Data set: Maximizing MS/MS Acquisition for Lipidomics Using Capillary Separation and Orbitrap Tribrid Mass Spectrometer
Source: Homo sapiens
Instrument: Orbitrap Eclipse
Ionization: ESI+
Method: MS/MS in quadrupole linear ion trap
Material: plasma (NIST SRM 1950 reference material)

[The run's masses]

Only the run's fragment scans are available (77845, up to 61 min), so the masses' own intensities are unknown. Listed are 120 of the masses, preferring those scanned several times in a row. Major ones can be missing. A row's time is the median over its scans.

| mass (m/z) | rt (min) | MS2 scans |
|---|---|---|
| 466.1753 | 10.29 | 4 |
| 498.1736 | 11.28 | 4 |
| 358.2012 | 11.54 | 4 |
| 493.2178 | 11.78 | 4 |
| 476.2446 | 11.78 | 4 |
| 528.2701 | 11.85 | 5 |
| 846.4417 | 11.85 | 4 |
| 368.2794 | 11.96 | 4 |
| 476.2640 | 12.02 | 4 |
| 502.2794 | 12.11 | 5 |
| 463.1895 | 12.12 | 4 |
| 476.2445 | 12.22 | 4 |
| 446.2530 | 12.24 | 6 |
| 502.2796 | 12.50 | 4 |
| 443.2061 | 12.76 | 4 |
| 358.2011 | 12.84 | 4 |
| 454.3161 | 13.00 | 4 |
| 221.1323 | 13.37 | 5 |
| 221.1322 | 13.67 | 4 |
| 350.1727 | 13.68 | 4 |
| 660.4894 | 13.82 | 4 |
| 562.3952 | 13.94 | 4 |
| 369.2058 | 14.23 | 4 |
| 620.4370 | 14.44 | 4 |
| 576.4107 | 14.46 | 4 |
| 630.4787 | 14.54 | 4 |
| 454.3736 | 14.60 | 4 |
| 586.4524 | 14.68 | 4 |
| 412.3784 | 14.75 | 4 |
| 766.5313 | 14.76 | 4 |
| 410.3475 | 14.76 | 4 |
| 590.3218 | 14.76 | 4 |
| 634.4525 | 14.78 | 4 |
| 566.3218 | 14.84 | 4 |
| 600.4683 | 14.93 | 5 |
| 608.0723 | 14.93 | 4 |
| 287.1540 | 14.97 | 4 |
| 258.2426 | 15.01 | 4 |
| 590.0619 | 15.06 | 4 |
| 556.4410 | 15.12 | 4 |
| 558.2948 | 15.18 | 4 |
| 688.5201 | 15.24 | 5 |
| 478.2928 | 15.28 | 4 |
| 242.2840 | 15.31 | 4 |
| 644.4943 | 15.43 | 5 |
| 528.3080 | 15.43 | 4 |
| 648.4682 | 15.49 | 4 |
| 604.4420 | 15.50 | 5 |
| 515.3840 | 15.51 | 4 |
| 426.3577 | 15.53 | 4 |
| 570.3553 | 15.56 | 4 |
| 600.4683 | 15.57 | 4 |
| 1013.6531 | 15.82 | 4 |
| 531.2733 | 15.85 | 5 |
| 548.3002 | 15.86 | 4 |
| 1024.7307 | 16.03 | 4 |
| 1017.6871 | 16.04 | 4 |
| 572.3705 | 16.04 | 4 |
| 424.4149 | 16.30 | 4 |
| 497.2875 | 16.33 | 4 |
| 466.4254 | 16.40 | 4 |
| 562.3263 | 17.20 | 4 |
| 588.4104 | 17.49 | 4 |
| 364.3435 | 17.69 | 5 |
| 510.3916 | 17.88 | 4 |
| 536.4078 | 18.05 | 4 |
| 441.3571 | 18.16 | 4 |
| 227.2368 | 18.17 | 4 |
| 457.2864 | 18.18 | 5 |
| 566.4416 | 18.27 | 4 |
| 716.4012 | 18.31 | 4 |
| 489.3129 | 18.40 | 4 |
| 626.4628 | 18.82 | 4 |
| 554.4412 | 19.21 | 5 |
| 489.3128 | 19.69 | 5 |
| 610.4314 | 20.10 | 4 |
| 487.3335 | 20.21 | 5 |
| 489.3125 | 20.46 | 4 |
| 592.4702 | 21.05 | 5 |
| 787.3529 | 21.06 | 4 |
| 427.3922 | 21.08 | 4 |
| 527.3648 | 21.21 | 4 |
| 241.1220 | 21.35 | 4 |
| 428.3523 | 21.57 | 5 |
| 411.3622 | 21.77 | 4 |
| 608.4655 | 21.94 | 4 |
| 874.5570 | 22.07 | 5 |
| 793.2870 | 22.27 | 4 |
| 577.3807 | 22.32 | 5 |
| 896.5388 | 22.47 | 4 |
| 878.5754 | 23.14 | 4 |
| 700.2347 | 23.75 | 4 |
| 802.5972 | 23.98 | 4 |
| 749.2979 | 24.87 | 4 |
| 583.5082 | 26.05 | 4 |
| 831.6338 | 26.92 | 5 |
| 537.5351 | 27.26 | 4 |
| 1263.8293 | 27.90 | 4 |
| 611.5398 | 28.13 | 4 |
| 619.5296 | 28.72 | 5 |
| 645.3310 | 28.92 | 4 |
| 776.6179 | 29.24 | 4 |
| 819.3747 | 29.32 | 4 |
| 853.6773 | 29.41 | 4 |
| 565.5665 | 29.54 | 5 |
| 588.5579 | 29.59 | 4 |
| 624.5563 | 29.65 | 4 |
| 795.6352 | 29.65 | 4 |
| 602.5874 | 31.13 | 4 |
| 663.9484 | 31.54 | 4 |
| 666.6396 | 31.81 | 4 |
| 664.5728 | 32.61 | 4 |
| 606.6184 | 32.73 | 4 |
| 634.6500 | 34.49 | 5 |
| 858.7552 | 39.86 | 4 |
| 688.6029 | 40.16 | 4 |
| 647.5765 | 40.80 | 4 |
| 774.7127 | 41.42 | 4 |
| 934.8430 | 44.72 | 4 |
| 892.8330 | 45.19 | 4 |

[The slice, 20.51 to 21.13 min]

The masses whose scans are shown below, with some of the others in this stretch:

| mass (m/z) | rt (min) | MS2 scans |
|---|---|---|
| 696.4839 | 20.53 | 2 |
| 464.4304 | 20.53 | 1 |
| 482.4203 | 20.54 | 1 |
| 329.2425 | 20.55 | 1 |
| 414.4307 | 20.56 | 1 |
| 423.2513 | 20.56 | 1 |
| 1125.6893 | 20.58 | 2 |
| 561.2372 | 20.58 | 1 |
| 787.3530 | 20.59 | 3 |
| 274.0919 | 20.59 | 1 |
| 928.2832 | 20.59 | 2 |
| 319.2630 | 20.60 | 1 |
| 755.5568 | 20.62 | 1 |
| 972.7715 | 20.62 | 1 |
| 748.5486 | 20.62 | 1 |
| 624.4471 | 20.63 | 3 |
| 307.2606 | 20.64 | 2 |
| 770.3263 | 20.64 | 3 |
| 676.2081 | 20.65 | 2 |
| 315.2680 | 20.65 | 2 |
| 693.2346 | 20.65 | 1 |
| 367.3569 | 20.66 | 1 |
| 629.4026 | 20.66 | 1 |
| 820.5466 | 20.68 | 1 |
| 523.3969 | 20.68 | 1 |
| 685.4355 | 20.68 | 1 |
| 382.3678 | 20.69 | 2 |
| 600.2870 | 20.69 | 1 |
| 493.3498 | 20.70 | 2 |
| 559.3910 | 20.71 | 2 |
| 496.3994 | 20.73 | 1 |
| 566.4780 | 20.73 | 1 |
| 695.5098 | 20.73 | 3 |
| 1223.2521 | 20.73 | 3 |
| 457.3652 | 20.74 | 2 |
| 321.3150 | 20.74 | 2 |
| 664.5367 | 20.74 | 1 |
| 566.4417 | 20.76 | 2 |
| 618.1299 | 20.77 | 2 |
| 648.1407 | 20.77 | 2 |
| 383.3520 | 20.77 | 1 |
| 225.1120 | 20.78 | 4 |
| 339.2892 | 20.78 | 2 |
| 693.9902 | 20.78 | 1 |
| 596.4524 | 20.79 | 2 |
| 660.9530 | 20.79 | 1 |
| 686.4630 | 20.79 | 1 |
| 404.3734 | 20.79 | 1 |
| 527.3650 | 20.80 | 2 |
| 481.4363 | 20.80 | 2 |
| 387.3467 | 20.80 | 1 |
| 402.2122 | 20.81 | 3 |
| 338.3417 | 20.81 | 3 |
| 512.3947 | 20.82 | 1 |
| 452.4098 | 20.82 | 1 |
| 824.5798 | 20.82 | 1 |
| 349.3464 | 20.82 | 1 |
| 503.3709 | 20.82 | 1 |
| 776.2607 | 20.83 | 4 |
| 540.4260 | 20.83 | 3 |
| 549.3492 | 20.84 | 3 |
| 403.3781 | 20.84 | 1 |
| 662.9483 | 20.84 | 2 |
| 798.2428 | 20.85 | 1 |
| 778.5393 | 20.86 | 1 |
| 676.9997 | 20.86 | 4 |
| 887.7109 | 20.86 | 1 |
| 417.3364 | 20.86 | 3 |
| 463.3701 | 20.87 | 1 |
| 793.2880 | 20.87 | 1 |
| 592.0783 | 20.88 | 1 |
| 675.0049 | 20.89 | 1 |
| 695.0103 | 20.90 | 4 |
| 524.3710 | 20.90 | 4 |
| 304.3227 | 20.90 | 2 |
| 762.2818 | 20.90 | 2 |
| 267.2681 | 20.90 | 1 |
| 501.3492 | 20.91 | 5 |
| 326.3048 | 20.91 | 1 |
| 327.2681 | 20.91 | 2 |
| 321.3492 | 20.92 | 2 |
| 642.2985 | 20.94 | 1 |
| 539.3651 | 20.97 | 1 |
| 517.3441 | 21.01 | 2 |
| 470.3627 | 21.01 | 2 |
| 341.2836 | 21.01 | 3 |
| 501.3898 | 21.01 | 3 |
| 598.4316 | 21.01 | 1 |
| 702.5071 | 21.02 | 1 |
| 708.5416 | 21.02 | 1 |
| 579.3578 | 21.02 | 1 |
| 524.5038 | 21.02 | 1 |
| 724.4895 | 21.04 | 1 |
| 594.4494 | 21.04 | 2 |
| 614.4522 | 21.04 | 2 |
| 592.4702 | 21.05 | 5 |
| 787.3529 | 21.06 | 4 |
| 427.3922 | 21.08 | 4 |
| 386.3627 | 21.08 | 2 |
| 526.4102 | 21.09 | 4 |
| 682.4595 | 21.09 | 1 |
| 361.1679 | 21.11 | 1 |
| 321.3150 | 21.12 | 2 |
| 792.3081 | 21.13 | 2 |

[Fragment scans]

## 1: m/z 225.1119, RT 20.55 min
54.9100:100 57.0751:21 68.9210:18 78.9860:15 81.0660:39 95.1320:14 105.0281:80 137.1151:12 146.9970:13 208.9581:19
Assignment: Ion formula C12H17O4+; adduct and structure open. A better scan would help confirm this.

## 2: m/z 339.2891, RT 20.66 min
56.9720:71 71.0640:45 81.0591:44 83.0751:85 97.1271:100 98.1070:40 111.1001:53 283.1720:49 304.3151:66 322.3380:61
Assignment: No confident match or formula.

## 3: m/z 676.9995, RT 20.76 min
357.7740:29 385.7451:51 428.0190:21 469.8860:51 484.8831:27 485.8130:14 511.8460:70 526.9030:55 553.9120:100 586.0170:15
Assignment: Likely inorganic or metal-containing ion.

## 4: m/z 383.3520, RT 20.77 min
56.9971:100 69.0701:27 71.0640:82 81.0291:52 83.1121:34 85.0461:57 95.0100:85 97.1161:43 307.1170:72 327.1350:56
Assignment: Ion formula probably C24H47O3+.

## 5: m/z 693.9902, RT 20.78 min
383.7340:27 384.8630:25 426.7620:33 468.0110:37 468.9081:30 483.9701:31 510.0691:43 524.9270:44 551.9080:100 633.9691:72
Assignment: Likely inorganic or metal-containing ion.

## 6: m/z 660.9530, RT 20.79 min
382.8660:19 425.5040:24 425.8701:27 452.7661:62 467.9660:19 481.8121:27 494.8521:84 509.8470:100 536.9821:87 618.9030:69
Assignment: Likely inorganic or metal-containing ion.

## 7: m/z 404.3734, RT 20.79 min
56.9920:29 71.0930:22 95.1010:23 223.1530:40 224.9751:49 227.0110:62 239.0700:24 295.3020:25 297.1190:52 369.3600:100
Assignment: Ion formula probably C23H50NO4+. Some main peaks are unassigned, so the spectrum may be mixed.

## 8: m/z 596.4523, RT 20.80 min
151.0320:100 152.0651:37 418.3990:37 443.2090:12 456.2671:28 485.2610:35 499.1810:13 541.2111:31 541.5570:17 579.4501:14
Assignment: Ion formula probably C34H62NO7+. A better scan would help confirm this. Some main peaks are unassigned, so the spectrum may be mixed.

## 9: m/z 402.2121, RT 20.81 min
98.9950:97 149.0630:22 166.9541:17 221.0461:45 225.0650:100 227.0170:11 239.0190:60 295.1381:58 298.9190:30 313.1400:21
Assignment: Likely siloxane background ion. A better scan would help confirm this.

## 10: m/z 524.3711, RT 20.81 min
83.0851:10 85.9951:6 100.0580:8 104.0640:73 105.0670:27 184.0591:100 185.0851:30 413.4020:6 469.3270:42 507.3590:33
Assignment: Ion formula probably C26H55NO7P+.

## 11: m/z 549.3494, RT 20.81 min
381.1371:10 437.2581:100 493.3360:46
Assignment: Ion formula probably C33H51NaO3P+. Another ion of the same compound would help confirm this.

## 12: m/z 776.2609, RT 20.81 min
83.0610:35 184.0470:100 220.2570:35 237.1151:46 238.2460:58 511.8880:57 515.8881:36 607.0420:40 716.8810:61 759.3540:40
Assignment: Ion formula probably C33H46NO20+. A better scan would help confirm this. Some main peaks are unassigned, so the spectrum may be mixed.

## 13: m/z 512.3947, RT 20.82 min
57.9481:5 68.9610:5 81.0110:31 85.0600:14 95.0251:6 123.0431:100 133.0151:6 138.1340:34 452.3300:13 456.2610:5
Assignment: Ion formula probably C29H54NO6+.

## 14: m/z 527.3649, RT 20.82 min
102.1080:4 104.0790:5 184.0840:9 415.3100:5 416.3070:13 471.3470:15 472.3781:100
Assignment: Ion formula probably C33H52O3P+. A better scan would help confirm this. Some main peaks are unassigned, so the spectrum may be mixed.

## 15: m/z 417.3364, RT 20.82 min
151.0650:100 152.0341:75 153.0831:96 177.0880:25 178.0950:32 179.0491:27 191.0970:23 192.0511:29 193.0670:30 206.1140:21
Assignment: Ion formula probably C27H45O3+. Some main peaks are unassigned, so the spectrum may be mixed.

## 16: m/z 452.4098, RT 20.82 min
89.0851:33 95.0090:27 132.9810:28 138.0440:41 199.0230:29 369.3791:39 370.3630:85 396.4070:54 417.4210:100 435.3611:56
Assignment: Not annotated.

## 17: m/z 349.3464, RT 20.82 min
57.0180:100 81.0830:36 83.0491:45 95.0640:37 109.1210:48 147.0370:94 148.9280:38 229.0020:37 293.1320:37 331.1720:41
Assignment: Unassigned.

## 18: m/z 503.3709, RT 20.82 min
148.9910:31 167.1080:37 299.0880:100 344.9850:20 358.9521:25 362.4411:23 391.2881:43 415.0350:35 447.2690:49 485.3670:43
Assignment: No annotation.

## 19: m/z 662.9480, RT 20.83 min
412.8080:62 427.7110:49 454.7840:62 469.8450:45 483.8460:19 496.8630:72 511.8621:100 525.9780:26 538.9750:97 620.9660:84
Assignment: Likely inorganic or metal-containing ion.

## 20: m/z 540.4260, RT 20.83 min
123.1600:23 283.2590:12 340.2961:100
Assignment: Ion formula probably C31H58NO6+.

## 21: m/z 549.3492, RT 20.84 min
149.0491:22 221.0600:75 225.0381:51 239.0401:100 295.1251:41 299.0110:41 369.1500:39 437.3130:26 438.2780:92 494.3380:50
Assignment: Ion formula probably C33H51NaO3P+. Another ion of the same compound would help confirm this. Some main peaks are unassigned, so the spectrum may be mixed.

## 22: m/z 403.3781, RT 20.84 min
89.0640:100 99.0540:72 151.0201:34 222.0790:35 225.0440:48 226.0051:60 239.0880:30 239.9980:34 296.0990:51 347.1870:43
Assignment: Ion formula C24H51O4+; adduct and structure open. A better scan would help confirm this. Some main peaks are unassigned, so the spectrum may be mixed.

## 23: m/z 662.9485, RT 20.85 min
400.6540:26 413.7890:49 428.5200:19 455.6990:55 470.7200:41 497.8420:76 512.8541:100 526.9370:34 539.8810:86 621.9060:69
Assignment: Likely inorganic or metal-containing ion.

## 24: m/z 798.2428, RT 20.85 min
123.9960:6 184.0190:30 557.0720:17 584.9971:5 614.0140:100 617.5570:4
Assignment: Ion formula probably C33H45NNaO20+. Another ion of the same compound would help confirm this. Some main peaks are unassigned, so the spectrum may be mixed.

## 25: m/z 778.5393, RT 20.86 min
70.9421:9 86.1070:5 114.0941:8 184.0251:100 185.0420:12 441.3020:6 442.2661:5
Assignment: Ion formula probably C44H77NO8P+. A better scan would help confirm this.

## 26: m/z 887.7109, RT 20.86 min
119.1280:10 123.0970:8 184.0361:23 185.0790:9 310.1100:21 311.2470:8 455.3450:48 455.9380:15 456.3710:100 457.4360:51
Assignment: Ion formula probably C56H96NaO6+. Another ion of the same compound would help confirm this.

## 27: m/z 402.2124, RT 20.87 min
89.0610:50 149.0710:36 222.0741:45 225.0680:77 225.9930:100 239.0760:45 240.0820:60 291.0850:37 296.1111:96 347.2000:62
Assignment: Likely siloxane background ion. A better scan would help confirm this.

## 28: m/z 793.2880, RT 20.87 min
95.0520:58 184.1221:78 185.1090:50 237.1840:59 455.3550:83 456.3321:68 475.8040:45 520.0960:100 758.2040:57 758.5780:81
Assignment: Ion formula probably C33H49N2O20+. Another ion of the same compound would help confirm this.

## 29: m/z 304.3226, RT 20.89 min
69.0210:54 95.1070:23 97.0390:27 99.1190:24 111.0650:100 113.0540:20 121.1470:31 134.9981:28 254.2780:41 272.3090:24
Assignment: No confident match or formula.

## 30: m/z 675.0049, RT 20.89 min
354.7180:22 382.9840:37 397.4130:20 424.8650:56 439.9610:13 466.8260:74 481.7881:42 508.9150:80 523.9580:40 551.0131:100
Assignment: Likely inorganic or metal-containing ion.

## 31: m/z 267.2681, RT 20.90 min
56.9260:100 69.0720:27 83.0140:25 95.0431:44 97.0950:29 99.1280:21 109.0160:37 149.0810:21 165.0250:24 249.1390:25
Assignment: Not annotated.

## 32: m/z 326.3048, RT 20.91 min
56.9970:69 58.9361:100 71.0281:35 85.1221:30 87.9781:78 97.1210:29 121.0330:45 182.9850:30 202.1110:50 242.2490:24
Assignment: Ion formula probably C20H40NO2+.

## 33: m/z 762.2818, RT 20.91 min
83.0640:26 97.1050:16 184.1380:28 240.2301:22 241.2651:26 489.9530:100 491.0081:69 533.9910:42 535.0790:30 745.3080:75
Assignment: Ion formula probably C33H48NO19+. A better scan would help confirm this. Some main peaks are unassigned, so the spectrum may be mixed.

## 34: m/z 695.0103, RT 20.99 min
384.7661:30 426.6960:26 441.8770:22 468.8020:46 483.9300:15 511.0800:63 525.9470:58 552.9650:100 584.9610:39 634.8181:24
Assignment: Likely inorganic or metal-containing ion.

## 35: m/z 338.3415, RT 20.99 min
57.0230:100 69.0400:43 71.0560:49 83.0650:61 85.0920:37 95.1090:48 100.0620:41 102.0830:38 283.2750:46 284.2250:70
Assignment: Not annotated.

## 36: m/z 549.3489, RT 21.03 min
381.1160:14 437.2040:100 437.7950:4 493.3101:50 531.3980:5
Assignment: Ion formula probably C33H51NaO3P+. Another ion of the same compound would help confirm this. Some main peaks are unassigned, so the spectrum may be mixed.

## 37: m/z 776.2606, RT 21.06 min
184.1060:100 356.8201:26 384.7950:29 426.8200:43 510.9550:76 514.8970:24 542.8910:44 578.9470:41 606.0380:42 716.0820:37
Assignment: Not annotated.

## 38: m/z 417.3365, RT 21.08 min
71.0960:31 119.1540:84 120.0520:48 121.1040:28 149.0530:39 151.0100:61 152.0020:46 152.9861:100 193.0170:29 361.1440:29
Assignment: Ion formula probably C27H45O3+. Some main peaks are unassigned, so the spectrum may be mixed.

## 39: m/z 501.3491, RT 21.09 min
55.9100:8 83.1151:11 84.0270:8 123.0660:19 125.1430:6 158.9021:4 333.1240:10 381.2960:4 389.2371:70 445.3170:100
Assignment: Ion formula C31H50O3P+; adduct and structure open. A better scan would help confirm this. Some main peaks are unassigned, so the spectrum may be mixed.

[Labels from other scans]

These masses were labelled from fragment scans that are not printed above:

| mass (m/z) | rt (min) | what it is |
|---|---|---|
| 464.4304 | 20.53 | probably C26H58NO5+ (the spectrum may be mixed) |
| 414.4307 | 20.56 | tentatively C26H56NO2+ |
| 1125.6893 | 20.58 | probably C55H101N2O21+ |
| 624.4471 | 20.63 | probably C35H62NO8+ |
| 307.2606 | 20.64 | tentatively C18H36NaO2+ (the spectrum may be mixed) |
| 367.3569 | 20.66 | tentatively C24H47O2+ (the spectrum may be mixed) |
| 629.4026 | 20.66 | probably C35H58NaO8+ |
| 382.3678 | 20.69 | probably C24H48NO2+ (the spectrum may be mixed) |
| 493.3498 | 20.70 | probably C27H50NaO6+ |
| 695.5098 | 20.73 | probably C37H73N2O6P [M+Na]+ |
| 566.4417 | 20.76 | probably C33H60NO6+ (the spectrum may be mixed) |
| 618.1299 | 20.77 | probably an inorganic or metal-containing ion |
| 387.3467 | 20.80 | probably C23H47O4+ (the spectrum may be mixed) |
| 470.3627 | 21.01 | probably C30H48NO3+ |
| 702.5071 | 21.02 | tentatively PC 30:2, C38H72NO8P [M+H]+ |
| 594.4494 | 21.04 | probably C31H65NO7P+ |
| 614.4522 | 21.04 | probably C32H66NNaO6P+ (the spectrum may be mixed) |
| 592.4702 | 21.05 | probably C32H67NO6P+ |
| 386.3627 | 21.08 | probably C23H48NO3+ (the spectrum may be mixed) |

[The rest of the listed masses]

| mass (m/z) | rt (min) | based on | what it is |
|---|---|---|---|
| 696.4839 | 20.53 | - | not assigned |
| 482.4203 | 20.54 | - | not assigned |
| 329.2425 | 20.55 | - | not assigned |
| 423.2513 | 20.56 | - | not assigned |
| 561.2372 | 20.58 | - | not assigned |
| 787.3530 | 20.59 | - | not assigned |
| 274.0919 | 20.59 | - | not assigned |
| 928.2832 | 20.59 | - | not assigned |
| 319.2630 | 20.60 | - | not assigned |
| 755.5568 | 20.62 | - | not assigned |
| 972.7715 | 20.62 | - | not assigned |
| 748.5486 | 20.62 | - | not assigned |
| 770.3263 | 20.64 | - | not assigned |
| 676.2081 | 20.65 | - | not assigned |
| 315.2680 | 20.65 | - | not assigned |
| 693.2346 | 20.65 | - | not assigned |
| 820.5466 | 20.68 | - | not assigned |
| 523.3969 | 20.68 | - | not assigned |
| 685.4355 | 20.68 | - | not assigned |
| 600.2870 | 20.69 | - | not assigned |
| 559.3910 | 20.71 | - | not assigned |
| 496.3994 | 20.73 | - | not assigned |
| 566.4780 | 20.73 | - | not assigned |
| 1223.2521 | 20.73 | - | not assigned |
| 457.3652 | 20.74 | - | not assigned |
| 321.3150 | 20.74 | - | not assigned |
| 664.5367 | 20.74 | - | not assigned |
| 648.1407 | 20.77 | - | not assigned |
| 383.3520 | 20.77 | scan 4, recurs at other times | tentatively C24H47O3+ (perhaps background, or a peak's tail) |
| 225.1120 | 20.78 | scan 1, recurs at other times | probably C12H17O4+ (perhaps background, or a peak's tail) |
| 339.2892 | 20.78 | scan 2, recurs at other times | not assigned (perhaps background, or a peak's tail) |
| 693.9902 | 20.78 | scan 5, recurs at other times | probably an inorganic or metal-containing ion (perhaps background, or a peak's tail) |
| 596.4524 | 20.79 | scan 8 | tentatively C34H62NO7+ (the spectrum may be mixed) |
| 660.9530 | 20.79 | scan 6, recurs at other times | probably an inorganic or metal-containing ion (perhaps background, or a peak's tail) |
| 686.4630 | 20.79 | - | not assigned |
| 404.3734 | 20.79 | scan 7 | tentatively C23H50NO4+ (the spectrum may be mixed) |
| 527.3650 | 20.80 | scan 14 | tentatively C33H52O3P+ (the spectrum may be mixed) |
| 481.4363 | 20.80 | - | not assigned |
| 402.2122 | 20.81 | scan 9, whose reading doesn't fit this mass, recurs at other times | not assigned (perhaps background, or a peak's tail) |
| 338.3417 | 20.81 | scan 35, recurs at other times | not assigned (perhaps background, or a peak's tail) |
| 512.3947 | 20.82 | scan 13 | tentatively C29H54NO6+ |
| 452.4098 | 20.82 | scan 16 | not assigned |
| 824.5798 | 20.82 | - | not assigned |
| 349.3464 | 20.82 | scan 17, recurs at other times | not assigned (perhaps background, or a peak's tail) |
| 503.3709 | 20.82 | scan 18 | not assigned |
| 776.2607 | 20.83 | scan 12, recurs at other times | tentatively C33H46NO20+ (the spectrum may be mixed) (perhaps background, or a peak's tail) |
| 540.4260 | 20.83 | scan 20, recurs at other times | tentatively C31H58NO6+ (perhaps background, or a peak's tail) |
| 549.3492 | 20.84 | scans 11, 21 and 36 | tentatively C33H51NaO3P+ |
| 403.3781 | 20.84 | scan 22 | probably C24H51O4+ (the spectrum may be mixed) |
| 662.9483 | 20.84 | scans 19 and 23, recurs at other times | probably an inorganic or metal-containing ion (perhaps background, or a peak's tail) |
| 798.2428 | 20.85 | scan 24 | tentatively C33H45NNaO20+ (the spectrum may be mixed) |
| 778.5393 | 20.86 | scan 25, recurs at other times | tentatively C44H77NO8P+ (perhaps background, or a peak's tail) |
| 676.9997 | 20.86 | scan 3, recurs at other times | probably an inorganic or metal-containing ion (perhaps background, or a peak's tail) |
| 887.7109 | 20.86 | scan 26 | tentatively C56H96NaO6+ |
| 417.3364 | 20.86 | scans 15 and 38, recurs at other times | tentatively C27H45O3+ (the spectrum may be mixed) (perhaps background, or a peak's tail) |
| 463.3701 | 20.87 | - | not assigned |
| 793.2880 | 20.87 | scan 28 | tentatively C33H49N2O20+ |
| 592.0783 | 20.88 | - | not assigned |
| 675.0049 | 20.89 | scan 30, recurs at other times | probably an inorganic or metal-containing ion (perhaps background, or a peak's tail) |
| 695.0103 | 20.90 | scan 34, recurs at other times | probably an inorganic or metal-containing ion (perhaps background, or a peak's tail) |
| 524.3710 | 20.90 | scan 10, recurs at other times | tentatively C26H55NO7P+ (perhaps background, or a peak's tail) |
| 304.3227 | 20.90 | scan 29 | not assigned |
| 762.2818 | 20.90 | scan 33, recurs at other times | tentatively C33H48NO19+ (the spectrum may be mixed) (perhaps background, or a peak's tail) |
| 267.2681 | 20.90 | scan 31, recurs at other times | not assigned (perhaps background, or a peak's tail) |
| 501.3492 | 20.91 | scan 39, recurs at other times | probably C31H50O3P+ (the spectrum may be mixed) (perhaps background, or a peak's tail) |
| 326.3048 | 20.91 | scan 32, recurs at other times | tentatively C20H40NO2+ (perhaps background, or a peak's tail) |
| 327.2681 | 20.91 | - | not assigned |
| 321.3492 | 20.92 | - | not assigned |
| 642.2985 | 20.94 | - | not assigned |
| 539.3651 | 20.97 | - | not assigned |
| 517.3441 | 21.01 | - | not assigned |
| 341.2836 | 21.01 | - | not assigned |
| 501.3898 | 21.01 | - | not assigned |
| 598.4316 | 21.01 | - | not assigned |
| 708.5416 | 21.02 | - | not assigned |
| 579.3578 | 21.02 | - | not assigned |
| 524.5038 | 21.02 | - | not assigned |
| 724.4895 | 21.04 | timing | probably [M+Na]+ of the molecule that gives 702.5071 (tentatively PC 30:2) |
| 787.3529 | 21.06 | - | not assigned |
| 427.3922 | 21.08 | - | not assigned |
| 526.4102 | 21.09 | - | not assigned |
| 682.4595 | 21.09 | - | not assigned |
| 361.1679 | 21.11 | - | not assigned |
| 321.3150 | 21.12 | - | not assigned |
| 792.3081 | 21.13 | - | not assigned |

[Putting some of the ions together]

- At 21.02 min, 2 masses probably come from one molecule, tentatively PC 30:2 (C38H72NO8P): 702.5071 [M+H]+ and 724.4895 [M+Na]+.